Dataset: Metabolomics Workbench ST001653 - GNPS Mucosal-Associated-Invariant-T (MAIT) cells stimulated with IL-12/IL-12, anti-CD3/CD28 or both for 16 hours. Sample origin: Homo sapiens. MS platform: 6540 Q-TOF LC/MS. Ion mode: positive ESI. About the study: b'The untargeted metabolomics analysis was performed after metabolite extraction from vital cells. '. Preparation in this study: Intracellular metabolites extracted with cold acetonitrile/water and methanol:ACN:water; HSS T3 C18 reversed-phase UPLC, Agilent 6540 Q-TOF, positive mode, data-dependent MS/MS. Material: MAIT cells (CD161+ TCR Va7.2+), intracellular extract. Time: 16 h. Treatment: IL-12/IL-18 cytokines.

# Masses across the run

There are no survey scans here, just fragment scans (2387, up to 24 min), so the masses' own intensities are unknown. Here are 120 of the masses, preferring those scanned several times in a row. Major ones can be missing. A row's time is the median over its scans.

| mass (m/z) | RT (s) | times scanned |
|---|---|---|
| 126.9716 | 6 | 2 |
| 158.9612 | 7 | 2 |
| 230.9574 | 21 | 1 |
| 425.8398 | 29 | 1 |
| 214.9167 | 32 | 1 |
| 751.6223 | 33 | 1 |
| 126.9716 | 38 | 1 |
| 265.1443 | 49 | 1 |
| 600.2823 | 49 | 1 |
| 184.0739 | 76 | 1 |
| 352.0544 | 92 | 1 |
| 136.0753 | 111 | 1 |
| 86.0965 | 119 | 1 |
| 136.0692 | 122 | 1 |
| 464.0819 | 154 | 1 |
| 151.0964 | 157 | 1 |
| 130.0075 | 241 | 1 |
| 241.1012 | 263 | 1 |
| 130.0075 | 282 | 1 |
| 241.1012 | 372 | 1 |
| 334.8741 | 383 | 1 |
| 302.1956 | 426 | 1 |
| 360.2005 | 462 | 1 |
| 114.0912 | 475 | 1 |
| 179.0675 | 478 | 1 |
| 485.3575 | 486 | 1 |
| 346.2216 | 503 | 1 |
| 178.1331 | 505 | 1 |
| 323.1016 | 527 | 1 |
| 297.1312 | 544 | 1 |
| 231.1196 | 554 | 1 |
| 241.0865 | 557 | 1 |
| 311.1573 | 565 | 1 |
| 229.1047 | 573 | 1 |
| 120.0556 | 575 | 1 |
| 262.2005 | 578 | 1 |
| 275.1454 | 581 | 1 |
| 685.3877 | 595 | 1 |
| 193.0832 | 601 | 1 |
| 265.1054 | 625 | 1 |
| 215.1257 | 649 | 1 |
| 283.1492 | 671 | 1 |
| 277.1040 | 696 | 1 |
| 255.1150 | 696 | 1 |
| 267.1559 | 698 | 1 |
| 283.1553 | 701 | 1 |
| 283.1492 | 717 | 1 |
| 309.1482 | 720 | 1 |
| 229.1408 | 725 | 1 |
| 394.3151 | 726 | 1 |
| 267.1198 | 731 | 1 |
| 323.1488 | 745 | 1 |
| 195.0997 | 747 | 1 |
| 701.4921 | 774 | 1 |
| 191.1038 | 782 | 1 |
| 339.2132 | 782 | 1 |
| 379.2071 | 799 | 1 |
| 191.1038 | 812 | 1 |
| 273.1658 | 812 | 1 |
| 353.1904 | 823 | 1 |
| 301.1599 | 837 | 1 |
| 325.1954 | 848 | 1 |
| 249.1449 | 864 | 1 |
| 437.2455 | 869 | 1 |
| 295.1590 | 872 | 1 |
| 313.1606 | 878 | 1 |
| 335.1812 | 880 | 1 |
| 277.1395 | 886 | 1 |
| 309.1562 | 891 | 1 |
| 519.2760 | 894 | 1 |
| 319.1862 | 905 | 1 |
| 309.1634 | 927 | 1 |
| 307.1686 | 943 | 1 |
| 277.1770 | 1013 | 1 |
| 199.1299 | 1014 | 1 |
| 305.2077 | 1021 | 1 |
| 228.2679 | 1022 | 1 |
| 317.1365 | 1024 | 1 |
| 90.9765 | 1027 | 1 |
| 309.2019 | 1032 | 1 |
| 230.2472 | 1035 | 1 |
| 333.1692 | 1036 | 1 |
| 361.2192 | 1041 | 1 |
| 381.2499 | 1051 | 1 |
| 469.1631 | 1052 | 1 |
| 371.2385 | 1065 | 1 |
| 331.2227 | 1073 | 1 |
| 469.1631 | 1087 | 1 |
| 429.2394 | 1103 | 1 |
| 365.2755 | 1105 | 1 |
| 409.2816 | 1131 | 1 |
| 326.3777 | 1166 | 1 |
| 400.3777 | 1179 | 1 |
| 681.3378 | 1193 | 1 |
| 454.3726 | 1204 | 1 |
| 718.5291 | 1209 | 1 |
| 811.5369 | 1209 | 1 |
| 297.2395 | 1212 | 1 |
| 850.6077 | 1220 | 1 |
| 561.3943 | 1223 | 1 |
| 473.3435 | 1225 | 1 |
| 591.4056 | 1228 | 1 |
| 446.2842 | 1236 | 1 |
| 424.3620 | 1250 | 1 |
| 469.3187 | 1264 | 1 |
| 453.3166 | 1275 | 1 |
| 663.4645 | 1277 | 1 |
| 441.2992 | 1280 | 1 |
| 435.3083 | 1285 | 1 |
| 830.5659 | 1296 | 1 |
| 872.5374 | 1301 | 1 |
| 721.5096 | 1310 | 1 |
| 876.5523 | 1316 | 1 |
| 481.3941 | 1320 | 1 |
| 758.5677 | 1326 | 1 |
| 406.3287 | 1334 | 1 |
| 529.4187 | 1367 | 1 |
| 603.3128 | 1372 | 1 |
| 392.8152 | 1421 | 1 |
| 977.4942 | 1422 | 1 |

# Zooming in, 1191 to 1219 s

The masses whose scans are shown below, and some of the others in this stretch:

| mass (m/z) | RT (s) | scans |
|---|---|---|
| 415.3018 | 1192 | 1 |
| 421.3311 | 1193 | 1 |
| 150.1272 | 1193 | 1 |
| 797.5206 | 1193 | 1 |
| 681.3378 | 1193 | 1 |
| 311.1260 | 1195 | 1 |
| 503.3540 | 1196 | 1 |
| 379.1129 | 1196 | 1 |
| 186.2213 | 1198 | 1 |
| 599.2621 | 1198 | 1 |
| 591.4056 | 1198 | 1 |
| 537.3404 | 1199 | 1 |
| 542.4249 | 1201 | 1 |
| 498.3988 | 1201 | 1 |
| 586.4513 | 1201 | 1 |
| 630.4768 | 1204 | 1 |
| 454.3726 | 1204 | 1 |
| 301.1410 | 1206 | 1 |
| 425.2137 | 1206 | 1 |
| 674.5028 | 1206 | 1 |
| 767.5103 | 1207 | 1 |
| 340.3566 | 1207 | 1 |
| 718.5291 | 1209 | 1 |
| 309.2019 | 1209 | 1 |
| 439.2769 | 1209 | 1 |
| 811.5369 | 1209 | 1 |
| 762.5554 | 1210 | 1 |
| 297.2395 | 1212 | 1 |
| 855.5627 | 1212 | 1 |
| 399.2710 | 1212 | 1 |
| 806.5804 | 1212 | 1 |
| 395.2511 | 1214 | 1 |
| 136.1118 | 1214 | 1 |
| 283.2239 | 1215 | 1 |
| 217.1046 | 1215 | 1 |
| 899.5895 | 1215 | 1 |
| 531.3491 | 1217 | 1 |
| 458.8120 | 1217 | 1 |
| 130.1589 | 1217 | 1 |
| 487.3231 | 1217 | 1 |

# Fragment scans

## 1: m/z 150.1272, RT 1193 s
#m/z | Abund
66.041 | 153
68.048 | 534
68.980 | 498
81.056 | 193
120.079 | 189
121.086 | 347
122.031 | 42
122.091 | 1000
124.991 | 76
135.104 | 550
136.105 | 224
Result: Ion formula probably C10H16N+. Some main peaks are unassigned, so the spectrum may be mixed.

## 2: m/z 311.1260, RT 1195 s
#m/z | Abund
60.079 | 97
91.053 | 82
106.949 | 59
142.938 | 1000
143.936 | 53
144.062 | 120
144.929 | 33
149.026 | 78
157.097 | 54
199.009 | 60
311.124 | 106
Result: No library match. No confident formula.

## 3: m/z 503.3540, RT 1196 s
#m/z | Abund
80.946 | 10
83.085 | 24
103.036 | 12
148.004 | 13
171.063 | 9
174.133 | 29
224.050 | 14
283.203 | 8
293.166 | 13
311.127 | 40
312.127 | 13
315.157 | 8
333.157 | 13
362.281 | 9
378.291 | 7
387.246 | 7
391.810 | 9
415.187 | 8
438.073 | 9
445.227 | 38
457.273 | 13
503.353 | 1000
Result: Ion formula C25H52NaO8+; adduct and structure open. Another ion of the same compound would help confirm this.

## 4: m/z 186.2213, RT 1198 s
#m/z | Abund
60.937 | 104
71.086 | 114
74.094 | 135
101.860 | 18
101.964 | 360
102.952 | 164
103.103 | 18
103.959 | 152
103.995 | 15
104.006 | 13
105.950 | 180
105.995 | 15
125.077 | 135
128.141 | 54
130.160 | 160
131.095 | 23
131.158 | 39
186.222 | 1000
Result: Ion formula probably C12H28N+.

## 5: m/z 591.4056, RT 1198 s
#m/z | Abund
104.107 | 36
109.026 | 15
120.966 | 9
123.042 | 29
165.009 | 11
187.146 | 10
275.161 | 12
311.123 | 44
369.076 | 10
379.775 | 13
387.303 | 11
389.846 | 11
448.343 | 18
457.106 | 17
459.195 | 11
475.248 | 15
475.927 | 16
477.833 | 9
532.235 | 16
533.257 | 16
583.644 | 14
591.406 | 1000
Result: Ion formula probably C29H60NaO10+. Another ion of the same compound would help confirm this.

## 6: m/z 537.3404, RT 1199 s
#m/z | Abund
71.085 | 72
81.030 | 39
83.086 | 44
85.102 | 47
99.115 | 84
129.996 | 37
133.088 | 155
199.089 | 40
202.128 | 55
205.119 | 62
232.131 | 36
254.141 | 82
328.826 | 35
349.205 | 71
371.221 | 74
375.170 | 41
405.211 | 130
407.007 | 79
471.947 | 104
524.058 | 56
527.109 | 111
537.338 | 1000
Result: Ion formula probably C30H49O8+. This scan alone may not settle the call.

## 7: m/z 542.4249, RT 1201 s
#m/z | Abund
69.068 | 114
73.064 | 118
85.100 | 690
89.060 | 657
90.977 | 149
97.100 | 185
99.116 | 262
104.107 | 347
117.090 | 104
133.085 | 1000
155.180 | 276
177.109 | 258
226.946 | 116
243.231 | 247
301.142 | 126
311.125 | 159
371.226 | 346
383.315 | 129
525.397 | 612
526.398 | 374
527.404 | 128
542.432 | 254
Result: Ion formula C27H60NO9+; adduct and structure open.
Annotated peaks: 542.432 C27H60NO9+ (precursor) | 525.397 C27H57O9+ | 371.226 C16H35O9+ | 243.231 C15H31O2+ | 155.180 C11H23+ | 117.090 C6H13O2+ | 99.116 C7H15+ | 97.100 C7H13+ | 89.060 C4H9O2+ | 85.100 C6H13+

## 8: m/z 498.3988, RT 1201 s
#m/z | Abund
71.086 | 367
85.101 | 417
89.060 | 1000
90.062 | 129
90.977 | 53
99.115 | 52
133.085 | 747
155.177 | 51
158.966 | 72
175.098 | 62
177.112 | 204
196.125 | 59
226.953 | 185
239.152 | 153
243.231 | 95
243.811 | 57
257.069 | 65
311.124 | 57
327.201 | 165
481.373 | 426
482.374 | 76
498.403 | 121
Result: [M+NH4]+ of C25H52O8; a weak lead is CCCCCCCCCCCOCCOCCOCCOCCOCCOCCOCCO or something close to it. Likely class: Organooxygen compounds.
Annotated peaks: 498.403 C25H56NO8+ (precursor) | 481.373 C25H53O8+ | 327.201 C14H31O8+ | 243.231 C15H31O2+ | 239.152 C13H21NO3+• | 177.112 C8H17O4+ | 133.085 C6H13O3+ | 89.060 C4H9O2+ | 85.101 C6H13+ | 71.086 C5H11+

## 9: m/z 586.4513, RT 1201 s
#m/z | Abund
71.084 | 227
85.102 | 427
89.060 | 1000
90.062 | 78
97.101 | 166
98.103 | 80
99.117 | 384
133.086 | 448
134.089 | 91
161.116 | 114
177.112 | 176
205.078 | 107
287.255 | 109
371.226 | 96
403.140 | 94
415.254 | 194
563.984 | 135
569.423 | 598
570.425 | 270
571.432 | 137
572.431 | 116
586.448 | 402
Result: Ion C29H64NO10+, likely [M+NH4]+ of C29H60O10; structure open.
Annotated peaks: 586.448 C29H64NO10+ (precursor) | 569.423 C29H61O10+ | 415.254 C18H39O10+ | 371.226 C16H35O9+ | 177.112 C8H17O4+ | 161.116 C8H17O3+ | 133.086 C6H13O3+ | 99.117 C7H15+ | 97.101 C7H13+ | 89.060 C4H9O2+ | 85.102 C6H13+

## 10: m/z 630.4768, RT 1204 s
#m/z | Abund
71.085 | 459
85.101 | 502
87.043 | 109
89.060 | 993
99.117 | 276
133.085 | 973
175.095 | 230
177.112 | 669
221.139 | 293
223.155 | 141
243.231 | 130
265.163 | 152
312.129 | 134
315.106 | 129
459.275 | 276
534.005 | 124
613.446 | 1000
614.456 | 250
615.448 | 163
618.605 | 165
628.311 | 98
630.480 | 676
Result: Ion C31H68NO11+, likely [M+NH4]+ of C31H64O11; structure open. Likely class: Organooxygen compounds.
Chance of each structure for C31H64O11 [M+NH4]+: CCCCCCCCCCCOCCOCCOCCOCCOCCOCCOCCOCCOCCOCCO: 48% | not listed: 52%
Annotated peaks: 630.480 C31H68NO11+ (precursor) | 312.129 C11H22NO9+ | 265.163 C12H25O6+ | 243.231 C15H31O2+ | 223.155 C10H23O5+ | 221.139 C10H21O5+ | 177.112 C8H17O4+ | 133.085 C6H13O3+ | 99.117 C7H15+ | 89.060 C4H9O2+ | 85.101 C6H13+ | 71.085 C5H11+

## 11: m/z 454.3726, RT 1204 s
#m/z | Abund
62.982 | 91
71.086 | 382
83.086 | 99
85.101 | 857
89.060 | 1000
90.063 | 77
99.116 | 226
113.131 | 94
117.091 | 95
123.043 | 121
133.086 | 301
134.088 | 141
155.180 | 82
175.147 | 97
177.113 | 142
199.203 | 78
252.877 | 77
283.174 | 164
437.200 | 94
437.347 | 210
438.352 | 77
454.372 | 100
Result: Ion C23H52NO7+, likely [M+NH4]+ of C23H48O7; structure open. Likely class: Organooxygen compounds.
Chance of each structure for C23H48O7 [M+NH4]+: CCCCCCCCCCCOCCOCCOCCOCCOCCOCCO: 38% | CCCCCCCCCCCCOCC(O)COCCOCCOCCOCCO: 8% | not listed: 54%
Annotated peaks: 454.372 C23H52NO7+ (precursor) | 437.347 C23H49O7+ | 283.174 C12H27O7+ | 175.147 C13H19+ | 133.086 C6H13O3+ | 123.043 C7H7O2+ | 117.091 C6H13O2+ | 99.116 C7H15+ | 89.060 C4H9O2+ | 85.101 C6H13+ | 83.086 C6H11+ | 71.086 C5H11+

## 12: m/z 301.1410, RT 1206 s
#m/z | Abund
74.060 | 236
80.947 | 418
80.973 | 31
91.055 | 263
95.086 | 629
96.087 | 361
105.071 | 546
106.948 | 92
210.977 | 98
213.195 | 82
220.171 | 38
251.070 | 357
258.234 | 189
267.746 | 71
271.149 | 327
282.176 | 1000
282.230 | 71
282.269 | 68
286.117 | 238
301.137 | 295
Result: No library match. No confident formula.

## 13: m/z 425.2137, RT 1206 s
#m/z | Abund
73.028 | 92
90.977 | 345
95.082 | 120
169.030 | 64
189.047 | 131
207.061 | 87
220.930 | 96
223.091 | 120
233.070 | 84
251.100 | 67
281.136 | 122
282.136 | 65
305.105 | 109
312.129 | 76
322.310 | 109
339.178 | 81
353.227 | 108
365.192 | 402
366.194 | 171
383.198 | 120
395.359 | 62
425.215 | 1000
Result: Likely CC(C)C(=O)Nc1nc2c(ncn2C2CC(OC(=O)C(C)C)C(CO)O2)c(=O)[nH]1 or a close isomer (C18H25N5O6, [M+NH4]+).
Chance of each structure for C18H25N5O6 [M+NH4]+: CC(C)C(=O)Nc1nc2c(ncn2C2CC(OC(=O)C(C)C)C(CO)O2)c(=O)[nH]1: 43% | not listed: 57%
Annotated peaks: 425.215 C18H29N6O6+ (precursor) | 365.192 C16H25N6O4+ | 353.227 C16H29N6O3+ | 339.178 C14H23N6O4+ | 312.129 C12H18N5O5+ | 281.136 C11H17N6O3+ | 251.100 C10H13N5O3+• | 233.070 C15H9N2O+ | 73.028 C3H5O2+

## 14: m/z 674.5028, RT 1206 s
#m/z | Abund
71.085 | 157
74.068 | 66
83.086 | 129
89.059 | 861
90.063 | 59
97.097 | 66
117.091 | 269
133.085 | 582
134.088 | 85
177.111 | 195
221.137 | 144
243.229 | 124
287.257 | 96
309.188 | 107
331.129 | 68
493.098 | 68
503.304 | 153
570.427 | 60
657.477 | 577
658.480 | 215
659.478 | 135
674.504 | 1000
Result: Ion C33H72NO12+, likely [M+NH4]+ of C33H68O12; structure open. Likely class: Organooxygen compounds.
Chance of each structure for C33H68O12 [M+NH4]+: CCCCCCCCCCCOCCOCCOCCOCCOCCOCCOCCOCCOCCOCCOCCO: 38% | CCCCCCOCCOCCOCCOCCOCCOCCOCCOCCOCCOCCOCCOCCCCC: 9% | not listed: 53%
Annotated peaks: 674.504 C33H72NO12+ (precursor) | 657.477 C33H69O12+ | 503.304 C22H47O12+ | 287.257 C17H35O3+ | 133.085 C6H13O3+ | 117.091 C6H13O2+ | 89.059 C4H9O2+ | 83.086 C6H11+ | 71.085 C5H11+

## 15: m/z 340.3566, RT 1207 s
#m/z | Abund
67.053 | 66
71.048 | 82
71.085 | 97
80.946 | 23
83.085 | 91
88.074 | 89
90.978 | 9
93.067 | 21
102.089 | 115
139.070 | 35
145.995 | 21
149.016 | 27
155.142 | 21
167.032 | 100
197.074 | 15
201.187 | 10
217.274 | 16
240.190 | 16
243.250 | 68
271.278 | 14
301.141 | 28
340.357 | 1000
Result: Ion formula probably C22H46NO+. The call may need more than this one scan.

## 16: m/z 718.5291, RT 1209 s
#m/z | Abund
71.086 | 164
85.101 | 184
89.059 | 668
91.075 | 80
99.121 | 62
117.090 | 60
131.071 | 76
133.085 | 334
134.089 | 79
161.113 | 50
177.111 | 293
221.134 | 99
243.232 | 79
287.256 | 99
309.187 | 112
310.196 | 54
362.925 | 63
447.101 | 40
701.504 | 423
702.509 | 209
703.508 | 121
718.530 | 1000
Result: Ion C35H76NO13+, likely [M+NH4]+ of C35H72O13; structure open.
Chance of each structure for C35H72O13 [M+NH4]+: CCCCCCCCCCCOCCOCCOCCOCCOCCOCCOCCOCCOCCOCCOCCOCCO: 43% | not listed: 57%
Annotated peaks: 718.530 C35H76NO13+ (precursor) | 701.504 C35H73O13+ | 243.232 C15H31O2+ | 177.111 C8H17O4+ | 133.085 C6H13O3+ | 131.071 C6H11O3+ | 117.090 C6H13O2+ | 91.075 C4H11O2+ | 89.059 C4H9O2+ | 85.101 C6H13+ | 71.086 C5H11+

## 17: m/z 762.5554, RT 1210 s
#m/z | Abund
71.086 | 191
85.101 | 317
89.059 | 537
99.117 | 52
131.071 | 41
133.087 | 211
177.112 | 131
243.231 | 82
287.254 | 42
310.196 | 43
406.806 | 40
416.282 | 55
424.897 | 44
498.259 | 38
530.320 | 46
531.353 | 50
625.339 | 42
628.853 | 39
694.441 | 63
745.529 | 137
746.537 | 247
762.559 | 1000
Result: [M+NH4]+ of C37H76O14; a weak lead is CCCCCCCCCCCOCCOCCOCCOCCOCCOCCOCCOCCOCCOCCOCCOCCOCCO or something close to it.
Annotated peaks: 762.559 C37H80NO14+ (precursor) | 745.529 C37H77O14+ | 243.231 C15H31O2+ | 177.112 C8H17O4+ | 131.071 C6H11O3+ | 99.117 C7H15+ | 89.059 C4H9O2+ | 85.101 C6H13+ | 71.086 C5H11+

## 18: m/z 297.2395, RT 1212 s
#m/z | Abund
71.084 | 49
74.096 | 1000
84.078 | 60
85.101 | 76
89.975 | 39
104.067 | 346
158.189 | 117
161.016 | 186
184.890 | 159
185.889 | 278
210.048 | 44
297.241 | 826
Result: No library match. No confident formula.

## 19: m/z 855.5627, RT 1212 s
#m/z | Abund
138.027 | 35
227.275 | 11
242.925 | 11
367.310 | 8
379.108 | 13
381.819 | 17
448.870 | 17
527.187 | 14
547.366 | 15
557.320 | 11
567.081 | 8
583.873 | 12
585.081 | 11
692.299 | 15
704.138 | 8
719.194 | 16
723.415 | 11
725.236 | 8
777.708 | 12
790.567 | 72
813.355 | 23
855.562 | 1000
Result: Ion formula probably C41H84NaO16+. Another ion of the same compound would help confirm this.

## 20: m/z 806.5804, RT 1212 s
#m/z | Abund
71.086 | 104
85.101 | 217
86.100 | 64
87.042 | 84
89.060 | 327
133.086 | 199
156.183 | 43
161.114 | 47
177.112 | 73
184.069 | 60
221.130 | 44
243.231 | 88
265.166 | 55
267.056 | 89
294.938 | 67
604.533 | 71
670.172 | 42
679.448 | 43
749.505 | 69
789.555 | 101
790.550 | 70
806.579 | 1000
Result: Ion formula probably C39H84NO15+.
Annotated peaks: 806.579 C39H84NO15+ (precursor) | 790.550 C38H80NO15+ | 789.555 C39H81O15+ | 265.166 C15H23NO3+• | 243.231 C15H31O2+ | 177.112 C8H17O4+ | 133.086 C6H13O3+ | 89.060 C4H9O2+ | 85.101 C6H13+ | 71.086 C5H11+

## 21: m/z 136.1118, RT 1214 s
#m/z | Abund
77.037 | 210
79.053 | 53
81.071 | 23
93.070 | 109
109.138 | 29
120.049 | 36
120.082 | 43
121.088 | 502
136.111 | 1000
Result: Ion formula C9H14N+; adduct and structure open. This scan alone may not settle the call.
Annotated peaks: 136.111 C9H14N+ (precursor) | 121.088 C8H11N+• | 93.070 C7H9+

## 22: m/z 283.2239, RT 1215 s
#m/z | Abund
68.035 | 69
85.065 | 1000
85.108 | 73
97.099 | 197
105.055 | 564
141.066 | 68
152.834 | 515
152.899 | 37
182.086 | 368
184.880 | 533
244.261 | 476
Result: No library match. No confident formula.

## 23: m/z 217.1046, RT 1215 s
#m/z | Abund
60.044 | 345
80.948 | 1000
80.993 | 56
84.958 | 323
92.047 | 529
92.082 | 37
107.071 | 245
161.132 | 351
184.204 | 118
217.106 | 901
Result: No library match. No confident formula.

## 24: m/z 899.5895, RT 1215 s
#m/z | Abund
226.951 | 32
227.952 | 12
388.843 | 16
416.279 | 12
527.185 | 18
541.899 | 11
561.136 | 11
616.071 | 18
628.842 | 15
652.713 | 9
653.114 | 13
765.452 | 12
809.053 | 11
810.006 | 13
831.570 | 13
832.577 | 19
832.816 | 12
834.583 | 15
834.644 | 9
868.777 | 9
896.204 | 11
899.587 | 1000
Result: Ion formula probably C43H88NaO17+. Another ion of the same compound would help confirm this.

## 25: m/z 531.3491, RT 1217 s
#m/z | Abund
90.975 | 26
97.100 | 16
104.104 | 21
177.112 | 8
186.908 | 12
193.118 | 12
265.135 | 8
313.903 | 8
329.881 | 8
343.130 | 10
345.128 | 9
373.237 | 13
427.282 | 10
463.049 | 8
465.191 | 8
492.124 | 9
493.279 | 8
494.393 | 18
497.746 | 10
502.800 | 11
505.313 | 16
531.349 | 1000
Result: Ion formula probably C26H52NaO9+. Another ion of the same compound would help confirm this.

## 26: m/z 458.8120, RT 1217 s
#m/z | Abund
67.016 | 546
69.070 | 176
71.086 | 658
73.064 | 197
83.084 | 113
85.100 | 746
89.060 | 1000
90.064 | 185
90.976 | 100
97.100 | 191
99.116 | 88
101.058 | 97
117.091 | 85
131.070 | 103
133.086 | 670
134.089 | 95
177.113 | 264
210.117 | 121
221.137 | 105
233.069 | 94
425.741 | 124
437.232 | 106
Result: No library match. No confident formula.

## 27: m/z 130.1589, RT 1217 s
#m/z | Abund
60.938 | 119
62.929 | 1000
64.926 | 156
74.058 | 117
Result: Ion formula C8H20N+; adduct and structure open. Some main peaks are unassigned, so the spectrum may be mixed.

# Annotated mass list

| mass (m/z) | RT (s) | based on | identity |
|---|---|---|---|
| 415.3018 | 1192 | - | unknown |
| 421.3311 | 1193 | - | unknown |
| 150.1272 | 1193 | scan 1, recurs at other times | tentatively C10H16N+ (the spectrum may be mixed) (perhaps background, or a peak's tail) |
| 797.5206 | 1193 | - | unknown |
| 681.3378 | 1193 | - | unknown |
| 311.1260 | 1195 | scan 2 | unknown |
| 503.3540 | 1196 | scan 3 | probably C25H52NaO8+ |
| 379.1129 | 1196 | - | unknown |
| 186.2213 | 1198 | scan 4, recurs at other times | tentatively C12H28N+ (perhaps background, or a peak's tail) |
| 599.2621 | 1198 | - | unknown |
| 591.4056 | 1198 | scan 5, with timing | probably [M+Na]+ of the molecule that gives 586.4513 (C29H60O10), in a PEG-type series, so probably a contaminant |
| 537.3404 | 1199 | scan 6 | tentatively C30H49O8+ |
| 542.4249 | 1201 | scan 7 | C27H60NO9+, in a PEG-type series, so probably a contaminant |
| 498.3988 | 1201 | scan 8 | tentatively CCCCCCCCCCCOCCOCCOCCOCCOCCOCCOCCO or an isomer, C25H52O8 [M+NH4]+, usually a lab contaminant |
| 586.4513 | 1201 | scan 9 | probably C29H60O10 [M+NH4]+, in a PEG-type series, so probably a contaminant |
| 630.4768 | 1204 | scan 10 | probably C31H64O11 [M+NH4]+, in a PEG-type series, so probably a contaminant |
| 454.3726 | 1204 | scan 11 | probably C23H48O7 [M+NH4]+, in a PEG-type series, so probably a contaminant |
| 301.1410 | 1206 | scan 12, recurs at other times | unknown (perhaps background, or a peak's tail) |
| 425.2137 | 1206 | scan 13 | likely CC(C)C(=O)Nc1nc2c(ncn2C2CC(OC(=O)C(C)C)C(CO)O2)c(=O)[nH]1 or an isomer, C18H25N5O6 [M+NH4]+ |
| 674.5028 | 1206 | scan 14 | probably C33H68O12 [M+NH4]+, in a PEG-type series, so probably a contaminant |
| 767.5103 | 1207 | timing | probably [M+Na]+ of the molecule that gives 762.5554 (C37H76O14), usually a lab contaminant |
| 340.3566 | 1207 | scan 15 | tentatively C22H46NO+ |
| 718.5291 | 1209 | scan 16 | probably C35H72O13 [M+NH4]+, in a PEG-type series, so probably a contaminant |
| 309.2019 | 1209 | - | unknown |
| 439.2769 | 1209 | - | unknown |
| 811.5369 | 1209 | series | probably an ethoxylated polymer, in a series 44.026 Da apart in neutral mass |
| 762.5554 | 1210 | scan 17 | tentatively CCCCCCCCCCCOCCOCCOCCOCCOCCOCCOCCOCCOCCOCCOCCOCCOCCO or an isomer, C37H76O14 [M+NH4]+, usually a lab contaminant |
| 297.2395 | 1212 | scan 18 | unknown |
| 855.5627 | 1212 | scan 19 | tentatively C41H84NaO16+, in a PEG-type series, so probably a contaminant |
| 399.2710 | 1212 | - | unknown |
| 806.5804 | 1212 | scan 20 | tentatively C39H84NO15+, in a PEG-type series, so probably a contaminant |
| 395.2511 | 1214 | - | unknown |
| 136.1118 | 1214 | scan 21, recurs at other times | probably C9H14N+ (perhaps background, or a peak's tail) |
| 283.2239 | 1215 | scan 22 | unknown |
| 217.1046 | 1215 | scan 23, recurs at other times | unknown (perhaps background, or a peak's tail) |
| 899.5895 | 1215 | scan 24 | tentatively C43H88NaO17+, in a PEG-type series, so probably a contaminant |
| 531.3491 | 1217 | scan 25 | tentatively C26H52NaO9+ |
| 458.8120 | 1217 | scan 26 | unknown |
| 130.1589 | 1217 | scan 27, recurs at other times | probably C8H20N+ (the spectrum may be mixed) (perhaps background, or a peak's tail) |
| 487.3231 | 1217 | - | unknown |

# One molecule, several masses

- At 1201 s, 2 masses probably come from one molecule, C29H60O10, in a PEG-type series, so probably a contaminant: 586.4513 [M+NH4]+ and 591.4056 [M+Na]+.
- At 1210 s, 2 masses probably come from one molecule, tentatively CCCCCCCCCCCOCCOCCOCCOCCOCCOCCOCCOCCOCCOCCOCCOCCOCCO or an isomer (C37H76O14), usually a lab contaminant: 762.5554 [M+NH4]+ and 767.5103 [M+Na]+.